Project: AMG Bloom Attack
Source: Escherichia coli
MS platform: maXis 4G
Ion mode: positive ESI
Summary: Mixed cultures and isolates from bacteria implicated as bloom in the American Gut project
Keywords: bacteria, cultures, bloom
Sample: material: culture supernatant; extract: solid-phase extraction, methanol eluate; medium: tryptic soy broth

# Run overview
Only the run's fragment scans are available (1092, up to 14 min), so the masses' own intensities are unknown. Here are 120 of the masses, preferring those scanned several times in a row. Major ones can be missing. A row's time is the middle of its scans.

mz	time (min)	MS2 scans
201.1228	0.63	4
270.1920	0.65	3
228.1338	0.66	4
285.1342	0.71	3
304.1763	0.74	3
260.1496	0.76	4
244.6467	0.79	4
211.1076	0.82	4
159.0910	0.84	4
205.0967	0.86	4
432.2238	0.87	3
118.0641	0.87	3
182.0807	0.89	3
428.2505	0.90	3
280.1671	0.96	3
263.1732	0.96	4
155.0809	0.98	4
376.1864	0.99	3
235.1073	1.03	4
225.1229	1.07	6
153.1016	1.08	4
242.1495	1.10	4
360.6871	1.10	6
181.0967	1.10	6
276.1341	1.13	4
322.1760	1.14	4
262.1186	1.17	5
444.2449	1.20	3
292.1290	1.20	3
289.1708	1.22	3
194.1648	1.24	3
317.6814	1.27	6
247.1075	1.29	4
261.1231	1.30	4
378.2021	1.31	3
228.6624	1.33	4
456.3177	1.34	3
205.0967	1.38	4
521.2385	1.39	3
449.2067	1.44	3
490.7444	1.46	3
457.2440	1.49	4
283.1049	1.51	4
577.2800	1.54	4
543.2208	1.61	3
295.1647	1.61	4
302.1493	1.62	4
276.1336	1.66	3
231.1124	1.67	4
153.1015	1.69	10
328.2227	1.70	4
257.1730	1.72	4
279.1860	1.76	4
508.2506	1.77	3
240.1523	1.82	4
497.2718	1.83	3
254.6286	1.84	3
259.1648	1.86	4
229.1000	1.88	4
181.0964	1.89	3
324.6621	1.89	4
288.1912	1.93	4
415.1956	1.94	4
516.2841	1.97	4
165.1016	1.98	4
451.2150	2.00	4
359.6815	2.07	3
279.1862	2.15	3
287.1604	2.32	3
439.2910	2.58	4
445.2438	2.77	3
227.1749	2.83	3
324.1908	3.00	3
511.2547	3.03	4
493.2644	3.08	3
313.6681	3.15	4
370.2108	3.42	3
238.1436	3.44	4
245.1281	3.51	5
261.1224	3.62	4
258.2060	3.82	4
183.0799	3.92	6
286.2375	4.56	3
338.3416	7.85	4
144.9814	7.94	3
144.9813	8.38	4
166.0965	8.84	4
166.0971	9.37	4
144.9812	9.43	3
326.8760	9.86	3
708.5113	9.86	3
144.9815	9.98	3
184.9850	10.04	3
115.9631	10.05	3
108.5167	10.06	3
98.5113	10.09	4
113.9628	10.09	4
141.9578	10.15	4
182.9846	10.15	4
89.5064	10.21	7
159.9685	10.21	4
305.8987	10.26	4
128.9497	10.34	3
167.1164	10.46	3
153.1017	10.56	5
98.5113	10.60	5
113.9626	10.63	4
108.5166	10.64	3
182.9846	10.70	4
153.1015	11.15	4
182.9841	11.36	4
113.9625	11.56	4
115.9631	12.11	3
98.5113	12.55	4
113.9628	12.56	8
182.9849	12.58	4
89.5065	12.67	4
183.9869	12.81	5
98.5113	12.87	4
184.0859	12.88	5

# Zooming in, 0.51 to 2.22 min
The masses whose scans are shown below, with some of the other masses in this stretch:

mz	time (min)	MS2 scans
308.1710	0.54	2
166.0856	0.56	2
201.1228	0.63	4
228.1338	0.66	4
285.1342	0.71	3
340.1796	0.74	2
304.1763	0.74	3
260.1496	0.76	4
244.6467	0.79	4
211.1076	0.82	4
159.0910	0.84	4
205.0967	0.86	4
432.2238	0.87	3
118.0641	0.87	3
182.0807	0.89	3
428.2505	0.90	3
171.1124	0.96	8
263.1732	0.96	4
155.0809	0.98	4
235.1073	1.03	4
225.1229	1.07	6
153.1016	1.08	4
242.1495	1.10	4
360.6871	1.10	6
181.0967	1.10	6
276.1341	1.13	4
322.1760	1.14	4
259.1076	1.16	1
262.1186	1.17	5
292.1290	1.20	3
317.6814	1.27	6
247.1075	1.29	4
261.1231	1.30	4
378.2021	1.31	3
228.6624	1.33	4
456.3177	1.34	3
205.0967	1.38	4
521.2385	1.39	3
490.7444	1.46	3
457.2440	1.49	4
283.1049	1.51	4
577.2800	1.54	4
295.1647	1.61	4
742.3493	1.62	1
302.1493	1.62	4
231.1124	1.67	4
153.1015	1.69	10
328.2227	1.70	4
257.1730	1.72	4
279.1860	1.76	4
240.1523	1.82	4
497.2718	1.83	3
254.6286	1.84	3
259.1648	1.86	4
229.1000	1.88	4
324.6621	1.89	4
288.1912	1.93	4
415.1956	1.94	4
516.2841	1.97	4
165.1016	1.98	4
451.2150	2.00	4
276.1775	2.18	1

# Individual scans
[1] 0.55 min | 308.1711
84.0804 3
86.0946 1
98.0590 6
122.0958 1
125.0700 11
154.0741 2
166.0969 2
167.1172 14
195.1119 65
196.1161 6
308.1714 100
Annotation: C14H22N5O3+; most likely C14H21N5O3 as [M+H]+. No structure assigned. Confidence 0.82.
Annotated peaks: m/z 84.0804 C5H10N+ | m/z 98.0590 C5H8NO+ | m/z 125.0700 C6H9N2O+ | m/z 167.1172 C9H15N2O+ | m/z 195.1119 C10H15N2O2+ | m/z 308.1714 C14H22N5O3+ (precursor)

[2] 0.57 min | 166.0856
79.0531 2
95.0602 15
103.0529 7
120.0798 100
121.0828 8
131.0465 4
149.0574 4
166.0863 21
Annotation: [M+H]+ of C9H11NO2; best candidate, uncertain: Phenylalanine, NC(Cc1ccccc1)C(=O)O. Confidence 0.66. Class: Carboxylic acids and derivatives.
Structure candidates for C9H11NO2 [M+H]+, most likely first: Phenylalanine, NC(Cc1ccccc1)C(=O)O 0.66 | something else 0.34
Annotated peaks: m/z 103.0529 C8H7+ (CH5NO2 lost) | m/z 120.0798 C8H10N+ (CH2O2 lost) | m/z 166.0863 C9H12NO2+ (precursor)

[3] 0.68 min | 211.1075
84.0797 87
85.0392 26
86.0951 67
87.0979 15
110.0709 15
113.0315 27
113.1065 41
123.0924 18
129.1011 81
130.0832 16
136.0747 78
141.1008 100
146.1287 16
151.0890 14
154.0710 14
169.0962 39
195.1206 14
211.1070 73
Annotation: Ion formula probably C10H15N2O3+. Confidence 0.76.
Annotated peaks: m/z 84.0797 C5H10N+ | m/z 85.0392 C3H5N2O+ | m/z 86.0951 C5H12N+ | m/z 113.1065 C6H13N2+ (C4H2O3 lost) | m/z 123.0924 C7H11N2+ (C3H4O3 lost) | m/z 129.1011 C6H13N2O+ (C4H2O2 lost) | m/z 136.0747 C8H10NO+ (C2H5NO2 lost) | m/z 141.1008 C7H13N2O+ (C3H2O2 lost) | m/z 169.0962 C8H13N2O2+ (C2H2O lost) | m/z 211.1070 C10H15N2O3+ (precursor)

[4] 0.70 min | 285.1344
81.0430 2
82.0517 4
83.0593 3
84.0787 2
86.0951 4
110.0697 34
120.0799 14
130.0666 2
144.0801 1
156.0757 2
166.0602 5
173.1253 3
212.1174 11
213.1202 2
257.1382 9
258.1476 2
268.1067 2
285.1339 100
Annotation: Tentatively CYCLO(-HIS-PHE), O=C1NC(Cc2cnc[nH]2)C(=O)NC1Cc1ccccc1 or a related isomer (C15H16N4O2, [M+H]+). Confidence 0.69. Class: Carboxylic acids and derivatives.
Annotated peaks: m/z 81.0430 C4H5N2+ | m/z 83.0593 C4H7N2+ | m/z 84.0787 C5H10N+ | m/z 86.0951 C5H12N+ | m/z 110.0697 C5H8N3+ | m/z 120.0799 C8H10N+ | m/z 144.0801 C10H10N+ | m/z 156.0757 C6H10N3O2+ | m/z 166.0602 C7H8N3O2+ | m/z 212.1174 C13H14N3+ (C2H3NO2 lost) | m/z 257.1382 C14H17N4O+ (CO lost) | m/z 268.1067 C15H14N3O2+ (NH3 lost) | m/z 285.1339 C15H17N4O2+ (precursor)

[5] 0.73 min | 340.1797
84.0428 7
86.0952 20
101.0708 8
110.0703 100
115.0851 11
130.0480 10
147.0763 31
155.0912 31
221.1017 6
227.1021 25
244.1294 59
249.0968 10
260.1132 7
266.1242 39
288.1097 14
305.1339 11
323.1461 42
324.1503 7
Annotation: Low-mass fragments fit 115.0851 C5H11N2O+, 101.0708 C4H9N2O+, 86.0952 C5H12N+. Often a marker: 86.0952 (leucine or isoleucine immonium); isomers are possible.

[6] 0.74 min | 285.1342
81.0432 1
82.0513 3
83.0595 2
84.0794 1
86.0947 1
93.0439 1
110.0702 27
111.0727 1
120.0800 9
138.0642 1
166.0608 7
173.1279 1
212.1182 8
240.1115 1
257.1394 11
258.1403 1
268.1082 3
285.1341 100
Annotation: [M+H]+ of C15H16N4O2; probably CYCLO(-HIS-PHE), O=C1NC(Cc2cnc[nH]2)C(=O)NC1Cc1ccccc1 or a near isomer. Confidence 0.71. Class: Carboxylic acids and derivatives.
Annotated peaks: m/z 83.0595 C4H7N2+ | m/z 110.0702 C5H8N3+ | m/z 120.0800 C8H10N+ | m/z 138.0642 C6H8N3O+ | m/z 166.0608 C7H8N3O2+ | m/z 257.1394 C14H17N4O+ (CO lost) | m/z 268.1082 C15H14N3O2+ (NH3 lost) | m/z 285.1341 C15H17N4O2+ (precursor)

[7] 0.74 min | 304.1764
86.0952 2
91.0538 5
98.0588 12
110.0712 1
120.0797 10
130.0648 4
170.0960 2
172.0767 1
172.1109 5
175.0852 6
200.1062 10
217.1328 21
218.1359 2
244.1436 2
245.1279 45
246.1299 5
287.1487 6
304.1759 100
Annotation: [M+H]+ of C15H21N5O2; probably N=C(N)NCCCC1NC(=O)C(Cc2ccccc2)NC1=O or a near isomer. Confidence 0.74. Class: Carboxylic acids and derivatives.
Annotated peaks: m/z 86.0952 C5H12N+ | m/z 91.0538 C7H7+ | m/z 98.0588 C5H8NO+ | m/z 120.0797 C8H10N+ | m/z 130.0648 C9H8N+ | m/z 170.0960 C12H12N+ | m/z 172.1109 C12H14N+ | m/z 175.0852 C10H11N2O+ | m/z 200.1062 C13H14NO+ | m/z 217.1328 C13H17N2O+ (C2H5N3O lost) | m/z 244.1436 C14H18N3O+ (CH4N2O lost) | m/z 245.1279 C14H17N2O2+ (CH5N3 lost) | m/z 287.1487 C15H19N4O2+ (NH3 lost) | m/z 304.1759 C15H22N5O2+ (precursor)

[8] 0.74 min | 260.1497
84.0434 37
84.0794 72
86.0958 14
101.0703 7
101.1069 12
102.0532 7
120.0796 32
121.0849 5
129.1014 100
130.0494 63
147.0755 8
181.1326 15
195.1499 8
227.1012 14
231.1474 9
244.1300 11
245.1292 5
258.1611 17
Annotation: Tentatively 1,N6-Hydroxy-epoxyoctenal-adenine, CCCCCC(O)c1cnc2c3[nH]cnc3ncn12 or a related isomer (C13H17N5O, [M+H]+). This spectrum alone may not be enough to confirm it. Confidence 0.60.
Structure candidates for C13H17N5O [M+H]+, most likely first: 1,N6-Hydroxy-epoxyoctenal-adenine, CCCCCC(O)c1cnc2c3[nH]cnc3ncn12 0.44 | something else 0.56
Annotated peaks: m/z 84.0434 C4H6NO+ | m/z 84.0794 C5H10N+ | m/z 86.0958 C5H12N+ | m/z 101.0703 C4H9N2O+ | m/z 101.1069 C5H13N2+ | m/z 120.0796 C8H10N+ | m/z 129.1014 C6H13N2O+

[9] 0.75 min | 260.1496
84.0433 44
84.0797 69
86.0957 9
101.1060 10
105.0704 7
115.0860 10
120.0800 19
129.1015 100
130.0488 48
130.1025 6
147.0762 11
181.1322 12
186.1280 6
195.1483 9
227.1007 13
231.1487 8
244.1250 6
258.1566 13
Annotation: Ion formula probably C12H22NO5+. This spectrum alone may not be enough to confirm it. Confidence 0.68.
Annotated peaks: m/z 84.0433 C4H6NO+ | m/z 84.0797 C5H10N+ | m/z 86.0957 C5H12N+ | m/z 105.0704 C8H9+ | m/z 120.0800 C8H10N+ | m/z 130.0488 C5H8NO3+

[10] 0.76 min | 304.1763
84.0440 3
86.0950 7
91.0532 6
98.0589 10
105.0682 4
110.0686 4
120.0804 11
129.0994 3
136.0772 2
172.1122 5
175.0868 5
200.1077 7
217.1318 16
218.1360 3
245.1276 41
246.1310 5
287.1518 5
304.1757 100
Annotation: [M+H]+ of C15H21N5O2; probably N=C(N)NCCCC1NC(=O)C(Cc2ccccc2)NC1=O or a near isomer. Confidence 0.73. Class: Carboxylic acids and derivatives.
Annotated peaks: m/z 84.0440 C4H6NO+ | m/z 86.0950 C5H12N+ | m/z 91.0532 C7H7+ | m/z 98.0589 C5H8NO+ | m/z 105.0682 C8H9+ | m/z 120.0804 C8H10N+ | m/z 172.1122 C12H14N+ | m/z 175.0868 C10H11N2O+ | m/z 200.1077 C13H14NO+ | m/z 217.1318 C13H17N2O+ (C2H5N3O lost) | m/z 245.1276 C14H17N2O2+ (CH5N3 lost) | m/z 304.1757 C15H22N5O2+ (precursor)

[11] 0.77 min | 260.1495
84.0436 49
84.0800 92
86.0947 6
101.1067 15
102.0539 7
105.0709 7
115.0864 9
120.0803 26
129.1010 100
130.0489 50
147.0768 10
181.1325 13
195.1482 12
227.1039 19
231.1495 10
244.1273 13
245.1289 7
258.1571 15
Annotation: Tentatively 1,N6-Hydroxy-epoxyoctenal-adenine, CCCCCC(O)c1cnc2c3[nH]cnc3ncn12 or a related isomer (C13H17N5O, [M+H]+). This spectrum alone may not be enough to confirm it. Confidence 0.60.
Structure candidates for C13H17N5O [M+H]+, most likely first: 1,N6-Hydroxy-epoxyoctenal-adenine, CCCCCC(O)c1cnc2c3[nH]cnc3ncn12 0.44 | something else 0.56
Annotated peaks: m/z 84.0436 C4H6NO+ | m/z 84.0800 C5H10N+ | m/z 86.0947 C5H12N+ | m/z 101.1067 C5H13N2+ | m/z 105.0709 C8H9+ | m/z 115.0864 C5H11N2O+ | m/z 120.0803 C8H10N+ | m/z 129.1010 C6H13N2O+

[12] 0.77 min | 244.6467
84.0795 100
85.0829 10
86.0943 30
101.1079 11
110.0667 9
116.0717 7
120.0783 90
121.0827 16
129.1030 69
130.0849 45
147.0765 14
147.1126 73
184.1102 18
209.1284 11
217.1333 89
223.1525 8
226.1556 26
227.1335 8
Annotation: Not annotated.

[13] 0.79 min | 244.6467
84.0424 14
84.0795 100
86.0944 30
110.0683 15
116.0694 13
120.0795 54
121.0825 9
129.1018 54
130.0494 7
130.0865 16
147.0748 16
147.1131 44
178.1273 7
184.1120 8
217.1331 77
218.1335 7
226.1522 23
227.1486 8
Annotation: Unassigned.

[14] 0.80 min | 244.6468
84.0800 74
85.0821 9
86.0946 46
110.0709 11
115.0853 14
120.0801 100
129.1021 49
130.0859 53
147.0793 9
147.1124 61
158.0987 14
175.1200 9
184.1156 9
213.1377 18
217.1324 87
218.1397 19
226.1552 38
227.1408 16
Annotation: Unassigned.

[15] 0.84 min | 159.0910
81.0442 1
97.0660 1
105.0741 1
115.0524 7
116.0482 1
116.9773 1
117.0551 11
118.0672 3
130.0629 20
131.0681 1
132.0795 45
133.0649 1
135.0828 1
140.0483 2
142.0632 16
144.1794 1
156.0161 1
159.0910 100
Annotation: C10H11N2+; most likely C10H10N2 as [M+H]+. No structure assigned. Confidence 0.80.
Structure candidates for C10H10N2 [M+H]+, most likely first: 1,2,3,4-tetrahydropyrrolo[2,3-b]indole, c1ccc2c3c([nH]c2c1)NCC3 0.15 | something else 0.85
Annotated peaks: m/z 115.0524 C9H7+ (CH4N2 lost) | m/z 130.0629 C9H8N+ (CH3N lost) | m/z 132.0795 C9H10N+ (HCN lost) | m/z 142.0632 C10H8N+ (NH3 lost) | m/z 159.0910 C10H11N2+ (precursor)

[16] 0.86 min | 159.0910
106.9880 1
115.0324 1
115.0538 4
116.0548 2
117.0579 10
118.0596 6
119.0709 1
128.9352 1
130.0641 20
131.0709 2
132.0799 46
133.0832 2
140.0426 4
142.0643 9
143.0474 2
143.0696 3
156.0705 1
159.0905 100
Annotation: C10H11N2+; most likely C10H10N2 as [M+H]+. No structure assigned. Confidence 0.79.
Structure candidates for C10H10N2 [M+H]+, most likely first: 1,2,3,4-tetrahydropyrrolo[2,3-b]indole, c1ccc2c3c([nH]c2c1)NCC3 0.15 | something else 0.85
Annotated peaks: m/z 115.0538 C9H7+ (CH4N2 lost) | m/z 130.0641 C9H8N+ (CH3N lost) | m/z 132.0799 C9H10N+ (HCN lost) | m/z 142.0643 C10H8N+ (NH3 lost) | m/z 159.0905 C10H11N2+ (precursor)

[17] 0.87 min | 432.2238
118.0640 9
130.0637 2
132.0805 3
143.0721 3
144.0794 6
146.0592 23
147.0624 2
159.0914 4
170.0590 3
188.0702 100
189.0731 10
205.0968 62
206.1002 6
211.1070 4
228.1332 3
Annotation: Tentatively CC(C)CC(NC(=O)C(N)CC(N)=O)C(=O)NC(Cc1c[nH]c2ccccc12)C(=O)O or a related isomer (C21H29N5O5, [M+H]+). Confidence 0.52. Class: Polypeptides.
Structure candidates for C21H29N5O5 [M+H]+, most likely first: CC(C)CC(NC(=O)C(N)CC(N)=O)C(=O)NC(Cc1c[nH]c2ccccc12)C(=O)O 0.23 | CCC(C)C(NC(=O)C(N)CC(N)=O)C(=O)NC(Cc1c[nH]c2ccccc12)C(=O)O 0.07 | something else 0.70
Annotated peaks: m/z 118.0640 C8H8N+ | m/z 144.0794 C10H10N+ | m/z 146.0592 C9H8NO+ | m/z 159.0914 C10H11N2+ | m/z 188.0702 C11H10NO2+ | m/z 205.0968 C11H13N2O2+ | m/z 211.1070 C10H15N2O3+

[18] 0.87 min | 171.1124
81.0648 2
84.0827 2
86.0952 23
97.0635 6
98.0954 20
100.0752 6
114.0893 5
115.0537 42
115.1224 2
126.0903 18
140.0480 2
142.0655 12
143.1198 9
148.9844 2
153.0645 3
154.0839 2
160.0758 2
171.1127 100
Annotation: C8H15N2O2+; most likely C8H14N2O2 as [M+H]+. No structure assigned. Confidence 0.96. Class: Carboxylic acids and derivatives.
Structure candidates for C8H14N2O2 [M+H]+, most likely first: CCC(C)C1NC(=O)CNC1=O 0.11 | 3-(2-methylpropyl)piperazine-2,5-dione, CC(C)CC1NC(=O)CNC1=O 0.11 | 3,3-diethylpiperazine-2,5-dione, CCC1(CC)NC(=O)CNC1=O 0.08 | 3-butylpiperazine-2,5-dione, CCCCC1NC(=O)CNC1=O 0.05 | something else 0.65
Annotated peaks: m/z 86.0952 C5H12N+ (C3H3NO2 lost) | m/z 97.0635 C6H9O+ (C2H6N2O lost) | m/z 98.0954 C6H12N+ (C2H3NO2 lost) | m/z 100.0752 C5H10NO+ (C3H5NO lost) | m/z 114.0893 C6H12NO+ (C2H3NO lost) | m/z 126.0903 C7H12NO+ (CH3NO lost) | m/z 154.0839 C8H12NO2+ (NH3 lost) | m/z 171.1127 C8H15N2O2+ (precursor)

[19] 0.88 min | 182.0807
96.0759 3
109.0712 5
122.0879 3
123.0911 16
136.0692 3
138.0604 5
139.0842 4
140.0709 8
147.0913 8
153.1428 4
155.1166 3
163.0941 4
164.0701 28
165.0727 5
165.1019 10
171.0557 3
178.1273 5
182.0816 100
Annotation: Ion formula probably C9H12NO3+.

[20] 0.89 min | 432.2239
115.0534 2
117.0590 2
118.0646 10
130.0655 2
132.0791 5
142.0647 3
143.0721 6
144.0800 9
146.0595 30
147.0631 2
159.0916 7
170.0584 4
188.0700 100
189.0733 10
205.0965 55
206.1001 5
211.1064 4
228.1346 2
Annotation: Tentatively CC(C)CC(NC(=O)C(N)CC(N)=O)C(=O)NC(Cc1c[nH]c2ccccc12)C(=O)O or a related isomer (C21H29N5O5, [M+H]+). Confidence 0.52. Class: Polypeptides.
Structure candidates for C21H29N5O5 [M+H]+, most likely first: CC(C)CC(NC(=O)C(N)CC(N)=O)C(=O)NC(Cc1c[nH]c2ccccc12)C(=O)O 0.23 | CCC(C)C(NC(=O)C(N)CC(N)=O)C(=O)NC(Cc1c[nH]c2ccccc12)C(=O)O 0.07 | something else 0.70
Annotated peaks: m/z 118.0646 C8H8N+ | m/z 132.0791 C9H10N+ | m/z 144.0800 C10H10N+ | m/z 146.0595 C9H8NO+ | m/z 159.0916 C10H11N2+ | m/z 170.0584 C11H8NO+ | m/z 188.0700 C11H10NO2+ | m/z 205.0965 C11H13N2O2+ | m/z 211.1064 C10H15N2O3+

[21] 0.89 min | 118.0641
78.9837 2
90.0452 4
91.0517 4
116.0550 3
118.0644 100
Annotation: Ion formula C8H8N+; adduct and structure open.

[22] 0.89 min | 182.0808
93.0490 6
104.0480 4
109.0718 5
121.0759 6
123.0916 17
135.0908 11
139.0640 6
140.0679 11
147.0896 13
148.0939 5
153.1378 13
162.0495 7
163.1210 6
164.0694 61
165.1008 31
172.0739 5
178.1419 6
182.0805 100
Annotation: Ion formula probably C9H12NO3+.

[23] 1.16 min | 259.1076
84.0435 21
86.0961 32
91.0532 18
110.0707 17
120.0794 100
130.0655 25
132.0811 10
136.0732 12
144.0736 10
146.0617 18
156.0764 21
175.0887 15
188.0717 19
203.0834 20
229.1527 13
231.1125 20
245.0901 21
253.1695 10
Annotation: Ion formula C14H15N2O3+; adduct and structure open. This ion alone may not settle the call. Confidence 0.96.
Annotated peaks: m/z 84.0435 C4H6NO+ | m/z 91.0532 C7H7+ | m/z 120.0794 C8H10N+ | m/z 130.0655 C9H8N+ | m/z 132.0811 C9H10N+ | m/z 136.0732 C8H10NO+ | m/z 231.1125 C13H15N2O2+ (CO lost) | m/z 245.0901 C13H13N2O3+ (CH2 lost)

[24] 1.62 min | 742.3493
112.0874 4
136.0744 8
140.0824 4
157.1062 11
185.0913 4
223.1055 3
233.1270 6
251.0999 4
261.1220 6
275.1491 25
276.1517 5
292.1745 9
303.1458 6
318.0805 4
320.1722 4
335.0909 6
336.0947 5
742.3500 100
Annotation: C34H48N9O10+; most likely C34H47N9O10 as [M+H]+. No structure assigned. Confidence 0.93. Class: Polypeptides.
Structure candidates for C34H47N9O10 [M+H]+, most likely first: NC(N)=NCCCC(N)C(=O)NC(Cc1ccc(O)cc1)C(=O)N1CCCC1C(=O)NC(CO)C(=O)NC(Cc1ccc(O)cc1)C(=O)NCC(=O)O 0.16 | something else 0.84
Annotated peaks: m/z 136.0744 C8H10NO+ | m/z 185.0913 C8H13N2O3+ | m/z 233.1270 C13H17N2O2+ | m/z 261.1220 C14H17N2O3+ | m/z 742.3500 C34H48N9O10+ (precursor)

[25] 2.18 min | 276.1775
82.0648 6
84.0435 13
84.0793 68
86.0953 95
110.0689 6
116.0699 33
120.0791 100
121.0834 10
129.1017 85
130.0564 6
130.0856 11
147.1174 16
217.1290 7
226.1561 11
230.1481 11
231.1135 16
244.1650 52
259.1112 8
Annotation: Low-mass fragments fit 116.0699 C5H10NO2+, 86.0953 C5H12N+, 84.0793 C5H10N+, 82.0648 C5H8N+. Often a marker: 86.0953 (leucine or isoleucine immonium), 84.0793 (lysine or pipecolate immonium); isomers are possible.

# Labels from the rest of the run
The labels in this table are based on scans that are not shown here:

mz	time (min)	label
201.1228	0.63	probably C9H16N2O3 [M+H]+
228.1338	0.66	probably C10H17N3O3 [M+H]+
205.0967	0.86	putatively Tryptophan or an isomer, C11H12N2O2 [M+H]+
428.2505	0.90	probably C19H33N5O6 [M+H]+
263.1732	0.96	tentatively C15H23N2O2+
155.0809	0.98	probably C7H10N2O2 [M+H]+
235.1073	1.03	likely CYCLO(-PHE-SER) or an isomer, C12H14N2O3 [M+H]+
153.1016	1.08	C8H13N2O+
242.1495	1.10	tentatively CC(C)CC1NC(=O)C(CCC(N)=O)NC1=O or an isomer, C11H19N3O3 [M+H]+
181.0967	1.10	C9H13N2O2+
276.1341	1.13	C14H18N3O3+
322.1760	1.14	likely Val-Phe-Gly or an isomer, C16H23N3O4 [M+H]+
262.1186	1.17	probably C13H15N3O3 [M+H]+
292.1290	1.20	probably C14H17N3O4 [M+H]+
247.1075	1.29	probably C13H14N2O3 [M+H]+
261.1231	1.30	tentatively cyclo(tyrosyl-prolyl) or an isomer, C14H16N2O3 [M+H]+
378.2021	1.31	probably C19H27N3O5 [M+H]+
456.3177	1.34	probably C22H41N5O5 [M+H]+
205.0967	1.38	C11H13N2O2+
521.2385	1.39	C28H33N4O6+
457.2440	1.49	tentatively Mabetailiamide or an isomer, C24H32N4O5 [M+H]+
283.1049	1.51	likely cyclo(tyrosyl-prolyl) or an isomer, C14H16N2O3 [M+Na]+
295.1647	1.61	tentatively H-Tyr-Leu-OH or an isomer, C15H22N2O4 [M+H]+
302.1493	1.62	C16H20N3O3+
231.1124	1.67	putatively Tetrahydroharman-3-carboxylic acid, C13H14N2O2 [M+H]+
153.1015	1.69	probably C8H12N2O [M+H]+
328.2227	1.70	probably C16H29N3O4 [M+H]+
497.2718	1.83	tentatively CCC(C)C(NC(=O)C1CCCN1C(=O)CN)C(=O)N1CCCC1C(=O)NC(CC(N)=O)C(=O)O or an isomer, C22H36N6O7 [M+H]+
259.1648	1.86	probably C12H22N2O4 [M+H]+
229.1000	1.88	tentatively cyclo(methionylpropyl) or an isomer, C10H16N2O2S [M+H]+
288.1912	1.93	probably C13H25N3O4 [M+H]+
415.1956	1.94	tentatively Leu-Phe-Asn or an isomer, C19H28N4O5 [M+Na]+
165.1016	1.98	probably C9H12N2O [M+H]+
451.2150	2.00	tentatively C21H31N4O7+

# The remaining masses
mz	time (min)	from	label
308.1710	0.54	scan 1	probably C14H21N5O3 [M+H]+
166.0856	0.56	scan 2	tentatively Phenylalanine, C9H11NO2 [M+H]+
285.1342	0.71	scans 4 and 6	likely CYCLO(-HIS-PHE) or an isomer, C15H16N4O2 [M+H]+
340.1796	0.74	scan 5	not assigned
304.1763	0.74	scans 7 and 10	likely N=C(N)NCCCC1NC(=O)C(Cc2ccccc2)NC1=O or an isomer, C15H21N5O2 [M+H]+
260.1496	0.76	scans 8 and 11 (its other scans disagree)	tentatively 1,N6-Hydroxy-epoxyoctenal-adenine or an isomer, C13H17N5O [M+H]+
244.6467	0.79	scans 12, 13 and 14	not assigned
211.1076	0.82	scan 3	tentatively C10H15N2O3+
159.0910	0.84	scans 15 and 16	probably C10H10N2 [M+H]+
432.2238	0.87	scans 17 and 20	tentatively CC(C)CC(NC(=O)C(N)CC(N)=O)C(=O)NC(Cc1c[nH]c2ccccc12)C(=O)O or an isomer, C21H29N5O5 [M+H]+
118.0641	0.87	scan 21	probably C8H8N+
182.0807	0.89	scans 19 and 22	tentatively C9H12NO3+
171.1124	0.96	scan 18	probably C8H14N2O2 [M+H]+
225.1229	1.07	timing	probably [M+H-NH3]+ of the molecule that gives 242.1495 (tentatively CC(C)CC1NC(=O)C(CCC(N)=O)NC1=O or an isomer)
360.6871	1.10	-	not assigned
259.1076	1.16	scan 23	probably C14H15N2O3+
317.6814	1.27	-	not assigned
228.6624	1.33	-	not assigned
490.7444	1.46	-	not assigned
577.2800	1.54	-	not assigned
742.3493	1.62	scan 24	probably C34H47N9O10 [M+H]+
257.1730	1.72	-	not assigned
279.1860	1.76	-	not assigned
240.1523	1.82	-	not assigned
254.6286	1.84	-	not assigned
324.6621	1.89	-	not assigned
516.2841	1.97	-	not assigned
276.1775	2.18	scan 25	not assigned

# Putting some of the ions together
- At 1.10 min, 2 masses probably come from one molecule, tentatively CC(C)CC1NC(=O)C(CCC(N)=O)NC1=O or an isomer (C11H19N3O3): 242.1495 [M+H]+ and 225.1229 [M+H-NH3]+.